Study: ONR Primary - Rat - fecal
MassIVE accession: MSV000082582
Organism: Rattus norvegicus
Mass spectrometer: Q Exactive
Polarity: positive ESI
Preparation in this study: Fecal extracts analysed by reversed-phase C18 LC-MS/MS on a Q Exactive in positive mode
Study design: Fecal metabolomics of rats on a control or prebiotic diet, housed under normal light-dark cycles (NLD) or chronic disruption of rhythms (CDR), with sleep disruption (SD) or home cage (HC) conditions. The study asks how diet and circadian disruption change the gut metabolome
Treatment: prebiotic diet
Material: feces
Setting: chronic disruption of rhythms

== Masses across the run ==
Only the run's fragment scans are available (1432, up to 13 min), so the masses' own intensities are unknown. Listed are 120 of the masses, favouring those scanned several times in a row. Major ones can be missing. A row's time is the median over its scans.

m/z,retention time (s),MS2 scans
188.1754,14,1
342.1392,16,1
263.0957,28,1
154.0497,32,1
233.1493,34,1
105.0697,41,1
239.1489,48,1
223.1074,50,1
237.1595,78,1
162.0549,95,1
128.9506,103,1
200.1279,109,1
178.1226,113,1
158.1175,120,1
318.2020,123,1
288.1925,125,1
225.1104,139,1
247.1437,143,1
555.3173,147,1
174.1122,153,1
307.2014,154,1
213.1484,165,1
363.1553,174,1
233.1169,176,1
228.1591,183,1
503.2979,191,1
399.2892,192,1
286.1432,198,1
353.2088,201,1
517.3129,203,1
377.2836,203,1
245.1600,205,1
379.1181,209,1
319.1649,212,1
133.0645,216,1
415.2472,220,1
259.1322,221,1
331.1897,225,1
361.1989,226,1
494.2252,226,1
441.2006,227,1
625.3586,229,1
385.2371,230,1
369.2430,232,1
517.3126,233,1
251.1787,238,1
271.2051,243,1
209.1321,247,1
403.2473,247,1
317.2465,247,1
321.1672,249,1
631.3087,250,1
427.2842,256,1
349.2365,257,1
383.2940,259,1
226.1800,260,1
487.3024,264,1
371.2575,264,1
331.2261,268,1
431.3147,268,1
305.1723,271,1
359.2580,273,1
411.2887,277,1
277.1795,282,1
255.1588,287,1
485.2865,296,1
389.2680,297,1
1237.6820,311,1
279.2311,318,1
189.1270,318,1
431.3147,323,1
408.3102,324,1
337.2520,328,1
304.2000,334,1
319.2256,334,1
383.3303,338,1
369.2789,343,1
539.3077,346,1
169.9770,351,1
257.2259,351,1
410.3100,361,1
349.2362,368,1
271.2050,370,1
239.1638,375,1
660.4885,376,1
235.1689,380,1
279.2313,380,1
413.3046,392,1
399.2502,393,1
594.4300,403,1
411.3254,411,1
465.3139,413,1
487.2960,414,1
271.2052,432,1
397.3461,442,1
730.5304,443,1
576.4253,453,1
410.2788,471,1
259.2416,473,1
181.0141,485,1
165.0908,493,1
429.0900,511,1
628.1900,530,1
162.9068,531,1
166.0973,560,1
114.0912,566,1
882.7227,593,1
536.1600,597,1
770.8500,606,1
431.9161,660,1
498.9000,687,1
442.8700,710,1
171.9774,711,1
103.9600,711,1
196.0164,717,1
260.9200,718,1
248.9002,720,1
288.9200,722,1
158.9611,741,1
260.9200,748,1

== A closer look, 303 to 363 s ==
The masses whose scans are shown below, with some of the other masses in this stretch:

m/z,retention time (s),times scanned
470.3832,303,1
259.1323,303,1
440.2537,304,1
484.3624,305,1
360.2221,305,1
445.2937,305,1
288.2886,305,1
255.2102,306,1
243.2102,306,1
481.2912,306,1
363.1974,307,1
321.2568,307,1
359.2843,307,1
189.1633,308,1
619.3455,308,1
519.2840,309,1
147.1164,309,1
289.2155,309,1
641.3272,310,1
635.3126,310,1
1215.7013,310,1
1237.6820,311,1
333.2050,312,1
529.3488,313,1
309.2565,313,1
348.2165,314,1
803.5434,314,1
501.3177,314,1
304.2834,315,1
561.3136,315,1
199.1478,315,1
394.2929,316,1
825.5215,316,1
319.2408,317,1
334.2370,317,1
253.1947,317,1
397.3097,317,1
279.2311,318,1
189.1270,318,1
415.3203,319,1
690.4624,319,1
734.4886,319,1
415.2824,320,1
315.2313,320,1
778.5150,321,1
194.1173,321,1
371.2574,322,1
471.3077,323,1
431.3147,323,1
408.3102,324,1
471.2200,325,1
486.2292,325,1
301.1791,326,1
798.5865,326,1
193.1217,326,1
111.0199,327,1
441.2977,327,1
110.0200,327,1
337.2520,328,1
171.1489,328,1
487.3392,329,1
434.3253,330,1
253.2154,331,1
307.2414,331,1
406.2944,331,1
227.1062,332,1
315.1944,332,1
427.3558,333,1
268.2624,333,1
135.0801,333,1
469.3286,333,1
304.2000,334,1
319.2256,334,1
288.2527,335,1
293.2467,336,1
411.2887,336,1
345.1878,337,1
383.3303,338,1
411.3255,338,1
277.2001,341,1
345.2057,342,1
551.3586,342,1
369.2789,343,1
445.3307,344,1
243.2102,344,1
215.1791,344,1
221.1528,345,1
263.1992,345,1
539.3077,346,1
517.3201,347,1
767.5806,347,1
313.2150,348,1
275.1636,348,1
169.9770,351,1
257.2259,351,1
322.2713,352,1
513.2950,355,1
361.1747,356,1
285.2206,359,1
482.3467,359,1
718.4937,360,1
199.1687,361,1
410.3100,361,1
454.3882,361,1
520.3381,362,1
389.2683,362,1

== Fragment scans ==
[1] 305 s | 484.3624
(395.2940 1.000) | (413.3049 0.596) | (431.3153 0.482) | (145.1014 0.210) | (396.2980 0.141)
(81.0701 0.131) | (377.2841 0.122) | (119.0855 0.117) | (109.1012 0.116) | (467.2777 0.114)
Assigned ions: 431.3153 C27H43O4+, 413.3049 C27H41O3+, 395.2940 C27H39O2+. Likely CC(CCCC(C)C1CCC2C3C(O)CC4CC(O)C(O)CC4(C)C3CC(O)C12C)C(=O)O or a close isomer (C27H46O6, [M+NH4]+). Class: Steroids and steroid derivatives.
Structure candidates for C27H46O6 [M+NH4]+, most likely first: CC(CCCC(C)C1CCC2C3C(O)CC4CC(O)C(O)CC4(C)C3CC(O)C12C)C(=O)O, p=0.24; CC(CCCC(C)C1CCC2C3C(O)C(O)C4CC(O)CCC4(C)C3CC(O)C12C)C(=O)O, p=0.08; not listed, p=0.68

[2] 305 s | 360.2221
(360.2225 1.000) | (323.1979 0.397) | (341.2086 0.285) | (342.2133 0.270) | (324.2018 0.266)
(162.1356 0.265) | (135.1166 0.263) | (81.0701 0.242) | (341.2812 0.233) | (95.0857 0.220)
Best ion formula, uncertain: C20H32NaO4+. What was isolated is the M+1 isotope of that ion.

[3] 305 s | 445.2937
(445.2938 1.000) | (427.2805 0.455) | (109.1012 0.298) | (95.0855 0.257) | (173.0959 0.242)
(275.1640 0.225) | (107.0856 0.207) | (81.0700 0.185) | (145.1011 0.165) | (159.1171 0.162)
Fragments: 275.1640 C17H23O3+, 173.0959 C12H13O+, 109.1012 C8H13+, 107.0856 C8H11+, 95.0855 C7H11+, 81.0700 C6H9+. The ion is C27H41O5+.

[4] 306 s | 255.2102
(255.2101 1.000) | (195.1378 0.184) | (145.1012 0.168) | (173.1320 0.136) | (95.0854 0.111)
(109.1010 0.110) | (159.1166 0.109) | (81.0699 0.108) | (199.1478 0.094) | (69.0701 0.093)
Fragments: 173.1320 C13H17+, 145.1012 C11H13+, 109.1010 C8H13+, 95.0854 C7H11+. The ion is C19H27+.

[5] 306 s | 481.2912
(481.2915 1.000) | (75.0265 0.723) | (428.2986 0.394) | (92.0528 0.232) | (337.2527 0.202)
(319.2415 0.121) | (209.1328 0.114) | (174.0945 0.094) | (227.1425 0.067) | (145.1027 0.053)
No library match. No confident formula.

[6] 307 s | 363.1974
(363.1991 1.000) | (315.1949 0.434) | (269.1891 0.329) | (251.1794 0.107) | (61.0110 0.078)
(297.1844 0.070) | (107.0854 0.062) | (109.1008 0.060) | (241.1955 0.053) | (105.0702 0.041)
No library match. Candidate ion formulas, none certain: C21H31O3S+ 0.81. If C21H31O3S+: fragments: 315.1949 C20H27O3+, 269.1891 C19H25O+, 251.1794 C19H23+. Mass differences fit CH4S to 315.1949.

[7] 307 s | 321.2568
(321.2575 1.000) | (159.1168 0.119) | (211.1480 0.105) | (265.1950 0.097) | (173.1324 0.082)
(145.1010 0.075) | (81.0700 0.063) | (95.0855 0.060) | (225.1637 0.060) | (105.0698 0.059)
Best ion formula, uncertain: C24H33+. This scan alone may not settle the call.
Structure candidates for C24H36O2 [M+H-2H2O]+, most likely first: CC12CCC(O)CC1=CC(O)C1C2CCC2(C)C(C3=CCCC3)CCC12, p=0.26; CC#CC(C)(O)C1CCC2C3CC=C4CC(O)CCC4(C)C3CCC21C, p=0.05; CC12CCC(C3=CCCC3)CC1=CC(O)C1C2CCC2(C)C(O)CCC12, p=0.05; C=CCC1(O)CC2C3CC=C4CC(O)CCC4(C)C3CCC2(C)C1=CC, p=0.03; not listed, p=0.61

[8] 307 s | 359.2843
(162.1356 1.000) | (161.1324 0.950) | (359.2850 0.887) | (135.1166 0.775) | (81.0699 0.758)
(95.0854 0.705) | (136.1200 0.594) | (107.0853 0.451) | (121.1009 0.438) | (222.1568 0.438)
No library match. No confident formula. Low-mass fragments fit 135.1166 C10H15+, 121.1009 C9H13+, 107.0853 C8H11+, 95.0854 C7H11+, 81.0699 C6H9+.

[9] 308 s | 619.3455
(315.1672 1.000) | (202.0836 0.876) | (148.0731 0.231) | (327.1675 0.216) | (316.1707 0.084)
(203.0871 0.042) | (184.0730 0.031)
Assigned product ions: 202.0836 C10H13NNaO2+, 148.0731 C7H11NNaO+. [M+Na]+ of C33H48N4O6, probably Stercobilinogen, CCC1C(=O)NC(Cc2[nH]c(Cc3[nH]c(CC4NC(=O)C(C)C4CC)c(C)c3CCC(=O)O)c(CCC(=O)O)c2C)C1C.
Structure candidates for C33H48N4O6 [M+Na]+, most likely first: Stercobilinogen, CCC1C(=O)NC(Cc2[nH]c(Cc3[nH]c(CC4NC(=O)C(C)C4CC)c(C)c3CCC(=O)O)c(CCC(=O)O)c2C)C1C, p=0.77; not listed, p=0.23

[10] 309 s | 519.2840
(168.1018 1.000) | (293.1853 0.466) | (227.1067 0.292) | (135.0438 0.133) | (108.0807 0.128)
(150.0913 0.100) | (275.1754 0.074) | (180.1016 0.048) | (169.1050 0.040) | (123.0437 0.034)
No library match. Candidate ion formulas, none certain: C31H39N2O5+ 0.60. If C31H39N2O5+: fragment formulas: 293.1853 C16H25N2O3+, 168.1018 C9H14NO2+.

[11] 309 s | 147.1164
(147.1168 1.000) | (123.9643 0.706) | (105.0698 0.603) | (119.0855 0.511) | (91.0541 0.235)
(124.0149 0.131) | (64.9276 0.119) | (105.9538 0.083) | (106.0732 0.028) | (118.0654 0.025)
Fragments: 119.0855 C9H11+, 105.0698 C8H9+, 91.0541 C7H7+. Best ion formula, uncertain: C11H15+.

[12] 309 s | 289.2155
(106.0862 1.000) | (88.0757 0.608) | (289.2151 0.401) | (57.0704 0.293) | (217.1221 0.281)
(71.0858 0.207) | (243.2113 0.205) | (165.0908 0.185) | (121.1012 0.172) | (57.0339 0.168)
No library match. No confident formula. Mass differences fit CH2O2 to 243.2113. Low-mass fragments fit 121.1012 C9H13+, 88.0757 C4H10NO+, 71.0858 C5H11+, 57.0704 C4H9+, 57.0339 C3H5O+.

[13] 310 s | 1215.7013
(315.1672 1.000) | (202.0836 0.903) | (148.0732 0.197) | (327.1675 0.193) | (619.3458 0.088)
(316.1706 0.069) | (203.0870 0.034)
Elutes with scan 9, and the two masses fit one molecule, C33H48N4O6, as [M+Na]+ there and [2M+Na]+ here. So this ion is probably C66H96N8NaO12+.

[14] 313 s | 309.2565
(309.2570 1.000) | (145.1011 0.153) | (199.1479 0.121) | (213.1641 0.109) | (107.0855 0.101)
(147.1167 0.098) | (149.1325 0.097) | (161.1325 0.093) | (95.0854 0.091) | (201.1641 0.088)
Best ion formula, uncertain: C23H33+. This scan alone may not settle the call.

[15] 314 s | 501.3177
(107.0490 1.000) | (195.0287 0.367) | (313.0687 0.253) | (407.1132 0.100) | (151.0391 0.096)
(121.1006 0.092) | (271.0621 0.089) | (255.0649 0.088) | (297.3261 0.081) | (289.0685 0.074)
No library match. No confident formula. Low-mass fragments fit 121.1006 C9H13+, 107.0490 C7H7O+.

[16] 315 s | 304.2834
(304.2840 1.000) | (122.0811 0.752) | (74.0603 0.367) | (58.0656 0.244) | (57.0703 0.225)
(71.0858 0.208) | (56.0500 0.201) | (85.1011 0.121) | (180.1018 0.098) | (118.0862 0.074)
Assigned product ions: 122.0811 C4H12NO3+, 74.0603 C3H8NO+, 71.0858 C5H11+, 58.0656 C3H8N+, 57.0703 C4H9+, 56.0500 C3H6N+. [M+H]+ of C17H37NO3; a weak lead is N,N-bis(2-hydroxyethyl)tridecan-1-amine oxide, CCCCCCCCCCCCC[N+]([O-])(CCO)CCO or something close to it.

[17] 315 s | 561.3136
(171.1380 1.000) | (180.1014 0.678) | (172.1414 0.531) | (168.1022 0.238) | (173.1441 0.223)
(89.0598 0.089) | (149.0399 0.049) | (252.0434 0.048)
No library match. No confident formula. Low-mass fragments fit 171.1380 C10H19O2+, 168.1022 C9H14NO2+, 89.0598 C4H9O2+.

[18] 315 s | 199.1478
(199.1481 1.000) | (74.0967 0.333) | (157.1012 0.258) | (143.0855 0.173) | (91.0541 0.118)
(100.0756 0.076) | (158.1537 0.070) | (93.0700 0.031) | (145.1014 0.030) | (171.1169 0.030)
Fragment formulas: 157.1012 C12H13+, 143.0855 C11H11+, 93.0700 C7H9+, 91.0541 C7H7+. Best ion formula, uncertain: C15H19+. May be an in-source fragment.

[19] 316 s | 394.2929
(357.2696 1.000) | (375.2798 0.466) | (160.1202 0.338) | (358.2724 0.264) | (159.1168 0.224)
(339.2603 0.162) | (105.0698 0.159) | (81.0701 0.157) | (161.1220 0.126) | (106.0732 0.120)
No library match. No confident formula. Low-mass fragments fit 159.1168 C12H15+, 105.0698 C8H9+, 81.0701 C6H9+.

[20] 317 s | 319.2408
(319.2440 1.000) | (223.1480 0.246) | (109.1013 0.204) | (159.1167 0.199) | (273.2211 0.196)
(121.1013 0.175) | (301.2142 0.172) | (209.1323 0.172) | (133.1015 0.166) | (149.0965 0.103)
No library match. Candidate ion formulas, none certain: C24H31+ 0.13. Low-mass fragments fit 159.1167 C12H15+, 133.1015 C10H13+, 121.1013 C9H13+, 109.1013 C8H13+.

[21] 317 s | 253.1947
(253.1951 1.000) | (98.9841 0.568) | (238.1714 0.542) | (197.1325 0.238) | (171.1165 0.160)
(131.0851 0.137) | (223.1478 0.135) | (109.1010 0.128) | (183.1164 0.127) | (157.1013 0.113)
Fragment formulas: 197.1325 C15H17+, 171.1165 C13H15+, 131.0851 C10H11+. The ion is C19H25+.

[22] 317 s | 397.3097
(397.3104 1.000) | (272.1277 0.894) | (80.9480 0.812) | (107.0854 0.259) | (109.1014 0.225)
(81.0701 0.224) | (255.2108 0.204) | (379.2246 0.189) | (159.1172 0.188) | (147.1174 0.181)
Fragments: 255.2108 C19H27+, 109.1014 C8H13+, 107.0854 C8H11+, 81.0701 C6H9+. The ion is C27H41O2+. Class: Steroids and steroid derivatives.

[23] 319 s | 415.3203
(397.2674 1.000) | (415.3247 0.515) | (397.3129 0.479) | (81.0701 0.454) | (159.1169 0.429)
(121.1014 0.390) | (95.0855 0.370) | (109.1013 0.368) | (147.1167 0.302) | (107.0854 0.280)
The ion is C27H43O3+.

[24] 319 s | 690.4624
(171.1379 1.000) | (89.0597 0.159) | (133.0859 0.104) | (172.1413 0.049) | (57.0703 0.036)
Fragments: 171.1379 C10H19O2+, 133.0859 C6H13O3+, 89.0597 C4H9O2+. [M+NH4]+ of C32H64O14, probably CCCCCCCC(=O)OCCOCCOCCOCCOCCOCCOCCOCCOCCOCCOCCOCCO.
Structure candidates for C32H64O14 [M+NH4]+, most likely first: CCCCCCCC(=O)OCCOCCOCCOCCOCCOCCOCCOCCOCCOCCOCCOCCO, p=0.76; not listed, p=0.24

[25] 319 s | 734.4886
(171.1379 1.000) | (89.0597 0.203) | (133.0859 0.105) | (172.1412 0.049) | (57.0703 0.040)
Assigned ions: 171.1379 C10H19O2+, 89.0597 C4H9O2+. [M+NH4]+ of C34H68O15, probably CCCCCCCC(=O)OCCOCCOCCOCCOCCOCCOCCOCCOCCOCCOCCOCCOCCO. Class: Fatty Acyls.
Structure candidates for C34H68O15 [M+NH4]+, most likely first: CCCCCCCC(=O)OCCOCCOCCOCCOCCOCCOCCOCCOCCOCCOCCOCCOCCO, p=0.73; CCCCC(CC)C(=O)OCCOCCOCCOCCOCCOCCOCCOCCOCCOCCOCCOCCOCCO, p=0.04; not listed, p=0.23

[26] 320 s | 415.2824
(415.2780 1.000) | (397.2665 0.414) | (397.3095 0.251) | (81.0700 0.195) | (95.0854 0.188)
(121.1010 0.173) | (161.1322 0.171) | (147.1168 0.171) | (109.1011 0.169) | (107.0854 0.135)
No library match. No confident formula. Low-mass fragments fit 161.1322 C12H17+, 147.1168 C11H15+, 121.1010 C9H13+, 95.0854 C7H11+, 81.0700 C6H9+.

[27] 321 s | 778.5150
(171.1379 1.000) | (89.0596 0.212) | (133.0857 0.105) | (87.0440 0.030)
Assigned product ions: 171.1379 C10H19O2+, 133.0857 C6H13O3+, 89.0596 C4H9O2+. [M+NH4]+ of C36H72O16, probably CCCCCCCC(=O)OCCOCCOCCOCCOCCOCCOCCOCCOCCOCCOCCOCCOCCOCCO.
Structure candidates for C36H72O16 [M+NH4]+, most likely first: CCCCCCCC(=O)OCCOCCOCCOCCOCCOCCOCCOCCOCCOCCOCCOCCOCCOCCO, p=0.71; CCCCC(CC)C(=O)OCCOCCOCCOCCOCCOCCOCCOCCOCCOCCOCCOCCOCCOCCO, p=0.04; not listed, p=0.25

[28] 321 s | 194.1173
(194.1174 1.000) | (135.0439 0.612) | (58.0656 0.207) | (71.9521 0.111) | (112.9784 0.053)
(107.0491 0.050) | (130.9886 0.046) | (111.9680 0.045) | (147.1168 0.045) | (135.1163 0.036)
Peaks explained: 135.0439 C8H7O2+, 107.0491 C7H7O+, 58.0656 C3H8N+. Likely formula C11H16NO2 ([M]+, ion C11H16NO2+).
Structure candidates for C11H16NO2 [M]+, most likely first: (4-carboxyphenyl)methyl-trimethylazanium, C[N+](C)(C)Cc1ccc(C(=O)O)cc1, p=0.48; (3-carboxyphenyl)methyl-trimethylazanium, C[N+](C)(C)Cc1cccc(C(=O)O)c1, p=0.03; not listed, p=0.49

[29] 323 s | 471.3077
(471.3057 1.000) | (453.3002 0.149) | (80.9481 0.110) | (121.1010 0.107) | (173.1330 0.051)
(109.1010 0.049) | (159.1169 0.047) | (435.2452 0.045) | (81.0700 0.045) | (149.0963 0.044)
Likely formula C27H44O5 ([M+Na]+, ion C27H44NaO5+). This scan alone may not settle the call.
Structure candidates for C27H44O5 [M+Na]+, most likely first: 2-Deoxyecdysone, CC(C(O)CCC(C)(C)O)C1CCC2(O)C3=CC(=O)C4CC(O)CCC4(C)C3CCC12C, p=0.13; not listed, p=0.87

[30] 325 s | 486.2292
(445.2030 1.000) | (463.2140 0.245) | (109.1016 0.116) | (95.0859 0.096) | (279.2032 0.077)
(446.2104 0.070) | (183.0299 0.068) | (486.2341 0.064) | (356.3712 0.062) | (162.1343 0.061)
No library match. No confident formula. Low-mass fragments fit 109.1016 C8H13+, 95.0859 C7H11+.

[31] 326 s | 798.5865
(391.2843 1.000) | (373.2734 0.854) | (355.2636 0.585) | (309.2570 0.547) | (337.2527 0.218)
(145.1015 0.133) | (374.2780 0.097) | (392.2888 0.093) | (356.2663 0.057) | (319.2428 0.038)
Likely 12-Ketolithocholic acid, CC(CCC(=O)O)C1CCC2C3CCC4CC(O)CCC4(C)C3CC(=O)C12C or a close isomer (C24H38O4, [2M+NH4]+). Class: Steroids and steroid derivatives. This ion alone may not settle the call.

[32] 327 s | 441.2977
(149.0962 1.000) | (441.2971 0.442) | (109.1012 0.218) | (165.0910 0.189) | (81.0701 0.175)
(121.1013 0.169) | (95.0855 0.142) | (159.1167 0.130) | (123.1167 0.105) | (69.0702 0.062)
Tentatively Maxacalcitol, C=C1C(=CC=C2CCCC3(C)C2CCC3C(C)OCCC(C)(C)O)CC(O)CC1O (C26H42O4, [M+Na]+).
Structure candidates for C26H42O4 [M+Na]+, most likely first: Maxacalcitol, C=C1C(=CC=C2CCCC3(C)C2CCC3C(C)OCCC(C)(C)O)CC(O)CC1O, p=0.57; CCC1C(=O)C2C3CCC(C(C)CCC(=O)O)C3(C)CCC2C2(C)CCC(O)CC12, p=0.09; C=C1C(=CC=C2CCCC3(C)C2CCC3C(C)COCC(C)(C)O)CC(O)CC1O, p=0.05; CC1OC(O)C2C1C(O)CC1C3(C)CCC4C(C)(C)CCCC4(C)C3CC(=O)C21C, p=0.04; not listed, p=0.25

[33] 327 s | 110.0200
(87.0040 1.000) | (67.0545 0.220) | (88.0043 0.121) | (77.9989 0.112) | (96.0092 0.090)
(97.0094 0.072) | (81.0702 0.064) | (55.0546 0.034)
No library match. No confident formula.

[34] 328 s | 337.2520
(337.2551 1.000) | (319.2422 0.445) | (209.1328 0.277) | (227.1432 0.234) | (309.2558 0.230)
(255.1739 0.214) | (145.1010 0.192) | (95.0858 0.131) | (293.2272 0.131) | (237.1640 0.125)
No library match. Candidate ion formulas, none certain: C24H33O+ 0.95. Mass differences fit H2O to 319.2422. Low-mass fragments fit 145.1010 C11H13+, 95.0858 C7H11+.

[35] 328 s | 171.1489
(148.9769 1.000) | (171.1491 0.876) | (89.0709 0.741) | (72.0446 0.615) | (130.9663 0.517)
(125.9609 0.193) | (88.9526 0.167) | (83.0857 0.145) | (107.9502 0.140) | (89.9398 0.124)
Assigned product ions: 89.0709 C3H9N2O+, 72.0446 C3H6NO+. Best ion formula, uncertain: C9H19N2O+.

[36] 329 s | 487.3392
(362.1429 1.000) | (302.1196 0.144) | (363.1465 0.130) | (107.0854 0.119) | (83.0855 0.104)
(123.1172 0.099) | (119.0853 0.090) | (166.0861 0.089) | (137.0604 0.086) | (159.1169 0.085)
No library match. No confident formula. Low-mass fragments fit 159.1169 C12H15+, 123.1172 C9H15+, 119.0853 C9H11+, 107.0854 C8H11+, 83.0855 C6H11+.

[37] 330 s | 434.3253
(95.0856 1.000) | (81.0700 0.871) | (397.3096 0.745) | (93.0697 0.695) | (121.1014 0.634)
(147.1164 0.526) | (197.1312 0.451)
Fragment formulas: 95.0856 C7H11+, 81.0700 C6H9+. Best ion formula, uncertain: C26H44NO4+.

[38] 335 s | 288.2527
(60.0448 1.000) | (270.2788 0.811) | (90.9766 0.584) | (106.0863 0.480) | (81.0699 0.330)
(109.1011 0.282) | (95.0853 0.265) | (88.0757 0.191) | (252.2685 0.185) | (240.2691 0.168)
Fragments: 109.1011 C8H13+, 106.0863 C4H12NO2+, 95.0853 C7H11+, 88.0757 C4H10NO+, 81.0699 C6H9+, 60.0448 C2H6NO+. Likely Lauryl diethanolamide, CCCCCCCCCCCC(=O)N(CCO)CCO or a close isomer (C16H33NO3, [M+H]+).
Structure candidates for C16H33NO3 [M+H]+, most likely first: Lauryl diethanolamide, CCCCCCCCCCCC(=O)N(CCO)CCO, p=0.47; not listed, p=0.53

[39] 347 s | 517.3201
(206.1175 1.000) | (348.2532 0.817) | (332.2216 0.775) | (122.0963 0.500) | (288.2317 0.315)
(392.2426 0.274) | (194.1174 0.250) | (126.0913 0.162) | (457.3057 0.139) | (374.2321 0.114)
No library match. No confident formula. Low-mass fragments fit 126.0913 C7H12NO+, 122.0963 C8H12N+.

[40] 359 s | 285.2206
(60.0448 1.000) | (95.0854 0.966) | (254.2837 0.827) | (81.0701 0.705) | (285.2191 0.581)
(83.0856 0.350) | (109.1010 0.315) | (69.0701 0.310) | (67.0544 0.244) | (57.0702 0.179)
Peaks explained: 95.0854 C7H11+, 81.0701 C6H9+. Best ion formula, uncertain: C20H29O+.

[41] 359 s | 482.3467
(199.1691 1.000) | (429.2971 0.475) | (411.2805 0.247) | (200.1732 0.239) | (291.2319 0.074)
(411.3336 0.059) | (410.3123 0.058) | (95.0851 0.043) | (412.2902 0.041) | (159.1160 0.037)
Likely formula C27H44O6 ([M+NH4]+, ion C27H48NO6+). This scan alone may not settle the call.
Structure candidates for C27H44O6 [M+NH4]+, most likely first: Ecdysone, CC(C(O)CCC(C)(C)O)C1CCC2(O)C3=CC(=O)C4CC(O)C(O)CC4(C)C3CCC12C, p=0.12; CC(=CCCC(C)C1CCC2C3C(O)C(O)C4CC(O)CCC4(C)C3CC(O)C12C)C(=O)O, p=0.03; CC(CCCC(C)C1CCC2C3C(CCC12C)C1(C)CCC(O)(O)CC1=CC3(O)O)C(=O)O, p=0.03; not listed, p=0.82

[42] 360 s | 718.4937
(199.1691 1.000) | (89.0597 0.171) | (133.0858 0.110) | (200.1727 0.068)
Fragments: 199.1691 C12H23O2+, 133.0858 C6H13O3+, 89.0597 C4H9O2+. Tentatively CCCCCCCCCC(=O)OCCOCCOCCOCCOCCOCCOCCOCCOCCOCCOCCOCCO (C34H68O14, [M+NH4]+). Class: Fatty Acyls.
Structure candidates for C34H68O14 [M+NH4]+, most likely first: CCCCCCCCCC(=O)OCCOCCOCCOCCOCCOCCOCCOCCOCCOCCOCCOCCO, p=0.62; not listed, p=0.38

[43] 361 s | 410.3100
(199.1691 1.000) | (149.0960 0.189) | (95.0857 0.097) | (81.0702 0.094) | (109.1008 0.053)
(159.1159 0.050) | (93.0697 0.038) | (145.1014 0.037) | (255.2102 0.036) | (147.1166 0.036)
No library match. Candidate ion formulas, none certain: C20H44NO7+ 0.63. Top candidate: [M+NH4]+ of C20H40O7. If C20H44NO7+: assigned ions: 199.1691 C12H23O2+, 149.0960 C10H13O+, 95.0857 C7H11+.

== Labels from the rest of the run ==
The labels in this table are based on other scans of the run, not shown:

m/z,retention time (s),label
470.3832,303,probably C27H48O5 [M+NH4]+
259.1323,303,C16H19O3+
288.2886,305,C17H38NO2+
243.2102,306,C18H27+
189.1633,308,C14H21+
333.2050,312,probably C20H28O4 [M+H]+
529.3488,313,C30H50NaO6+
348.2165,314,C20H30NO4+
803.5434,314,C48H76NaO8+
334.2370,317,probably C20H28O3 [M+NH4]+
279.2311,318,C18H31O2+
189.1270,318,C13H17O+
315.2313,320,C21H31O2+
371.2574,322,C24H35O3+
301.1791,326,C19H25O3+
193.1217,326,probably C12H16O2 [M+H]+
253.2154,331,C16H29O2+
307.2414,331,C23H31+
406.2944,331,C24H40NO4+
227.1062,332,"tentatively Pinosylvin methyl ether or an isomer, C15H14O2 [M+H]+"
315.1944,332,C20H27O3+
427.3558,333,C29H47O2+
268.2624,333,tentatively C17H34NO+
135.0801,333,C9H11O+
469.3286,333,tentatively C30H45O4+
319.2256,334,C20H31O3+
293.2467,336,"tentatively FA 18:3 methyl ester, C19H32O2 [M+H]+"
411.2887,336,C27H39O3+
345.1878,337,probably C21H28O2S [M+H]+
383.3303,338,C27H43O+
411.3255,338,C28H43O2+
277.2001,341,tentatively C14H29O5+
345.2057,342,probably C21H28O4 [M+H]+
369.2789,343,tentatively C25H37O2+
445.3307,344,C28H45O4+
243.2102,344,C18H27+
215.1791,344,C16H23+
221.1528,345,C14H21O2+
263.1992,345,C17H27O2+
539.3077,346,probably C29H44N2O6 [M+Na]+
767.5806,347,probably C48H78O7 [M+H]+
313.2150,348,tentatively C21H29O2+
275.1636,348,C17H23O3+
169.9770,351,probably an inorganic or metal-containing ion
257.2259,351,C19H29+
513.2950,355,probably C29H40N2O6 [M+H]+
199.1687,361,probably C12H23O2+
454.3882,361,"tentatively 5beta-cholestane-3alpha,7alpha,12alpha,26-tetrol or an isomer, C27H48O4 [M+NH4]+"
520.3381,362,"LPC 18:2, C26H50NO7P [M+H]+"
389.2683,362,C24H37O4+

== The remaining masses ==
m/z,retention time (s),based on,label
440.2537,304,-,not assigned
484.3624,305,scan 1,"likely CC(CCCC(C)C1CCC2C3C(O)CC4CC(O)C(O)CC4(C)C3CC(O)C12C)C(=O)O or an isomer, C27H46O6 [M+NH4]+"
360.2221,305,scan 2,perhaps an isotope peak of C20H32NaO4+
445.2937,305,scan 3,C27H41O5+
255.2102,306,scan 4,C19H27+
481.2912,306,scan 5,not assigned
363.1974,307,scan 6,not assigned
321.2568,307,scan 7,tentatively C24H33+
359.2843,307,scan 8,not assigned
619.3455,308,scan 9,"likely Stercobilinogen, C33H48N4O6 [M+Na]+"
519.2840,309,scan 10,not assigned
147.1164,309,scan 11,tentatively C11H15+
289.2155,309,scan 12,not assigned
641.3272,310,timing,probably [M+2Na-H]+ of the molecule that gives 619.3455 (likely Stercobilinogen)
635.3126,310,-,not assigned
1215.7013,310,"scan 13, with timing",probably [2M+Na]+ of the molecule that gives 619.3455 (likely Stercobilinogen)
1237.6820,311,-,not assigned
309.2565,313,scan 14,tentatively C23H33+
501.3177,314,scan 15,not assigned
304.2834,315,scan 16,"tentatively N,N-bis(2-hydroxyethyl)tridecan-1-amine oxide or an isomer, C17H37NO3 [M+H]+, usually a lab contaminant"
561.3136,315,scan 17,not assigned
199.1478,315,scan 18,tentatively C15H19+
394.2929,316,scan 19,not assigned
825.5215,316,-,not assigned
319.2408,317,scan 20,not assigned
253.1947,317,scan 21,C19H25+
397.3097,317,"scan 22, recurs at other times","C27H41O2+ (perhaps background, or a peak's tail)"
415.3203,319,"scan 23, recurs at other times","C27H43O3+ (perhaps background, or a peak's tail)"
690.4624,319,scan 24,"likely CCCCCCCC(=O)OCCOCCOCCOCCOCCOCCOCCOCCOCCOCCOCCOCCO, C32H64O14 [M+NH4]+, usually a lab contaminant"
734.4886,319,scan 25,"likely CCCCCCCC(=O)OCCOCCOCCOCCOCCOCCOCCOCCOCCOCCOCCOCCOCCO, C34H68O15 [M+NH4]+, usually a lab contaminant"
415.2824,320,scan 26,not assigned
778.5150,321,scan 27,"likely CCCCCCCC(=O)OCCOCCOCCOCCOCCOCCOCCOCCOCCOCCOCCOCCOCCOCCO, C36H72O16 [M+NH4]+, usually a lab contaminant"
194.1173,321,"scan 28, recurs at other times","probably C11H16NO2 [M]+ (perhaps background, or a peak's tail)"
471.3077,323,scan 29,probably C27H44O5 [M+Na]+
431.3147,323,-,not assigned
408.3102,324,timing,probably [M+NH4]+ of the molecule that gives 798.5865 (likely 12-Ketolithocholic acid or an isomer)
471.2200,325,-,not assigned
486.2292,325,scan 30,not assigned
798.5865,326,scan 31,"likely 12-Ketolithocholic acid or an isomer, C24H38O4 [2M+NH4]+"
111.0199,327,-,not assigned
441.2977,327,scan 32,"tentatively Maxacalcitol, C26H42O4 [M+Na]+"
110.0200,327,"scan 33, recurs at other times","not assigned (perhaps background, or a peak's tail)"
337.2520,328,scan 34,not assigned
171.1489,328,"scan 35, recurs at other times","tentatively C9H19N2O+ (perhaps background, or a peak's tail)"
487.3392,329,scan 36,not assigned
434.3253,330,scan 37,tentatively C26H44NO4+
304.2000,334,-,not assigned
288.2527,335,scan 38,"likely Lauryl diethanolamide or an isomer, C16H33NO3 [M+H]+, usually a lab contaminant"
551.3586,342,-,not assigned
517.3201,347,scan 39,not assigned
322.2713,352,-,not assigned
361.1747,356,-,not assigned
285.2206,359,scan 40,tentatively C20H29O+
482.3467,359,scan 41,probably C27H44O6 [M+NH4]+
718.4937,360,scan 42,"tentatively CCCCCCCCCC(=O)OCCOCCOCCOCCOCCOCCOCCOCCOCCOCCOCCOCCO, C34H68O14 [M+NH4]+, usually a lab contaminant"
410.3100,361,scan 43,not assigned

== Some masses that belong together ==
- At 308 s, 3 masses probably come from one molecule, likely Stercobilinogen (C33H48N4O6): 619.3455 [M+Na]+, 641.3272 [M+2Na-H]+ and 1215.7013 [2M+Na]+.
- At 326 s, 2 masses probably come from one molecule, likely 12-Ketolithocholic acid or an isomer (C24H38O4): 798.5865 [2M+NH4]+ and 408.3102 [M+NH4]+.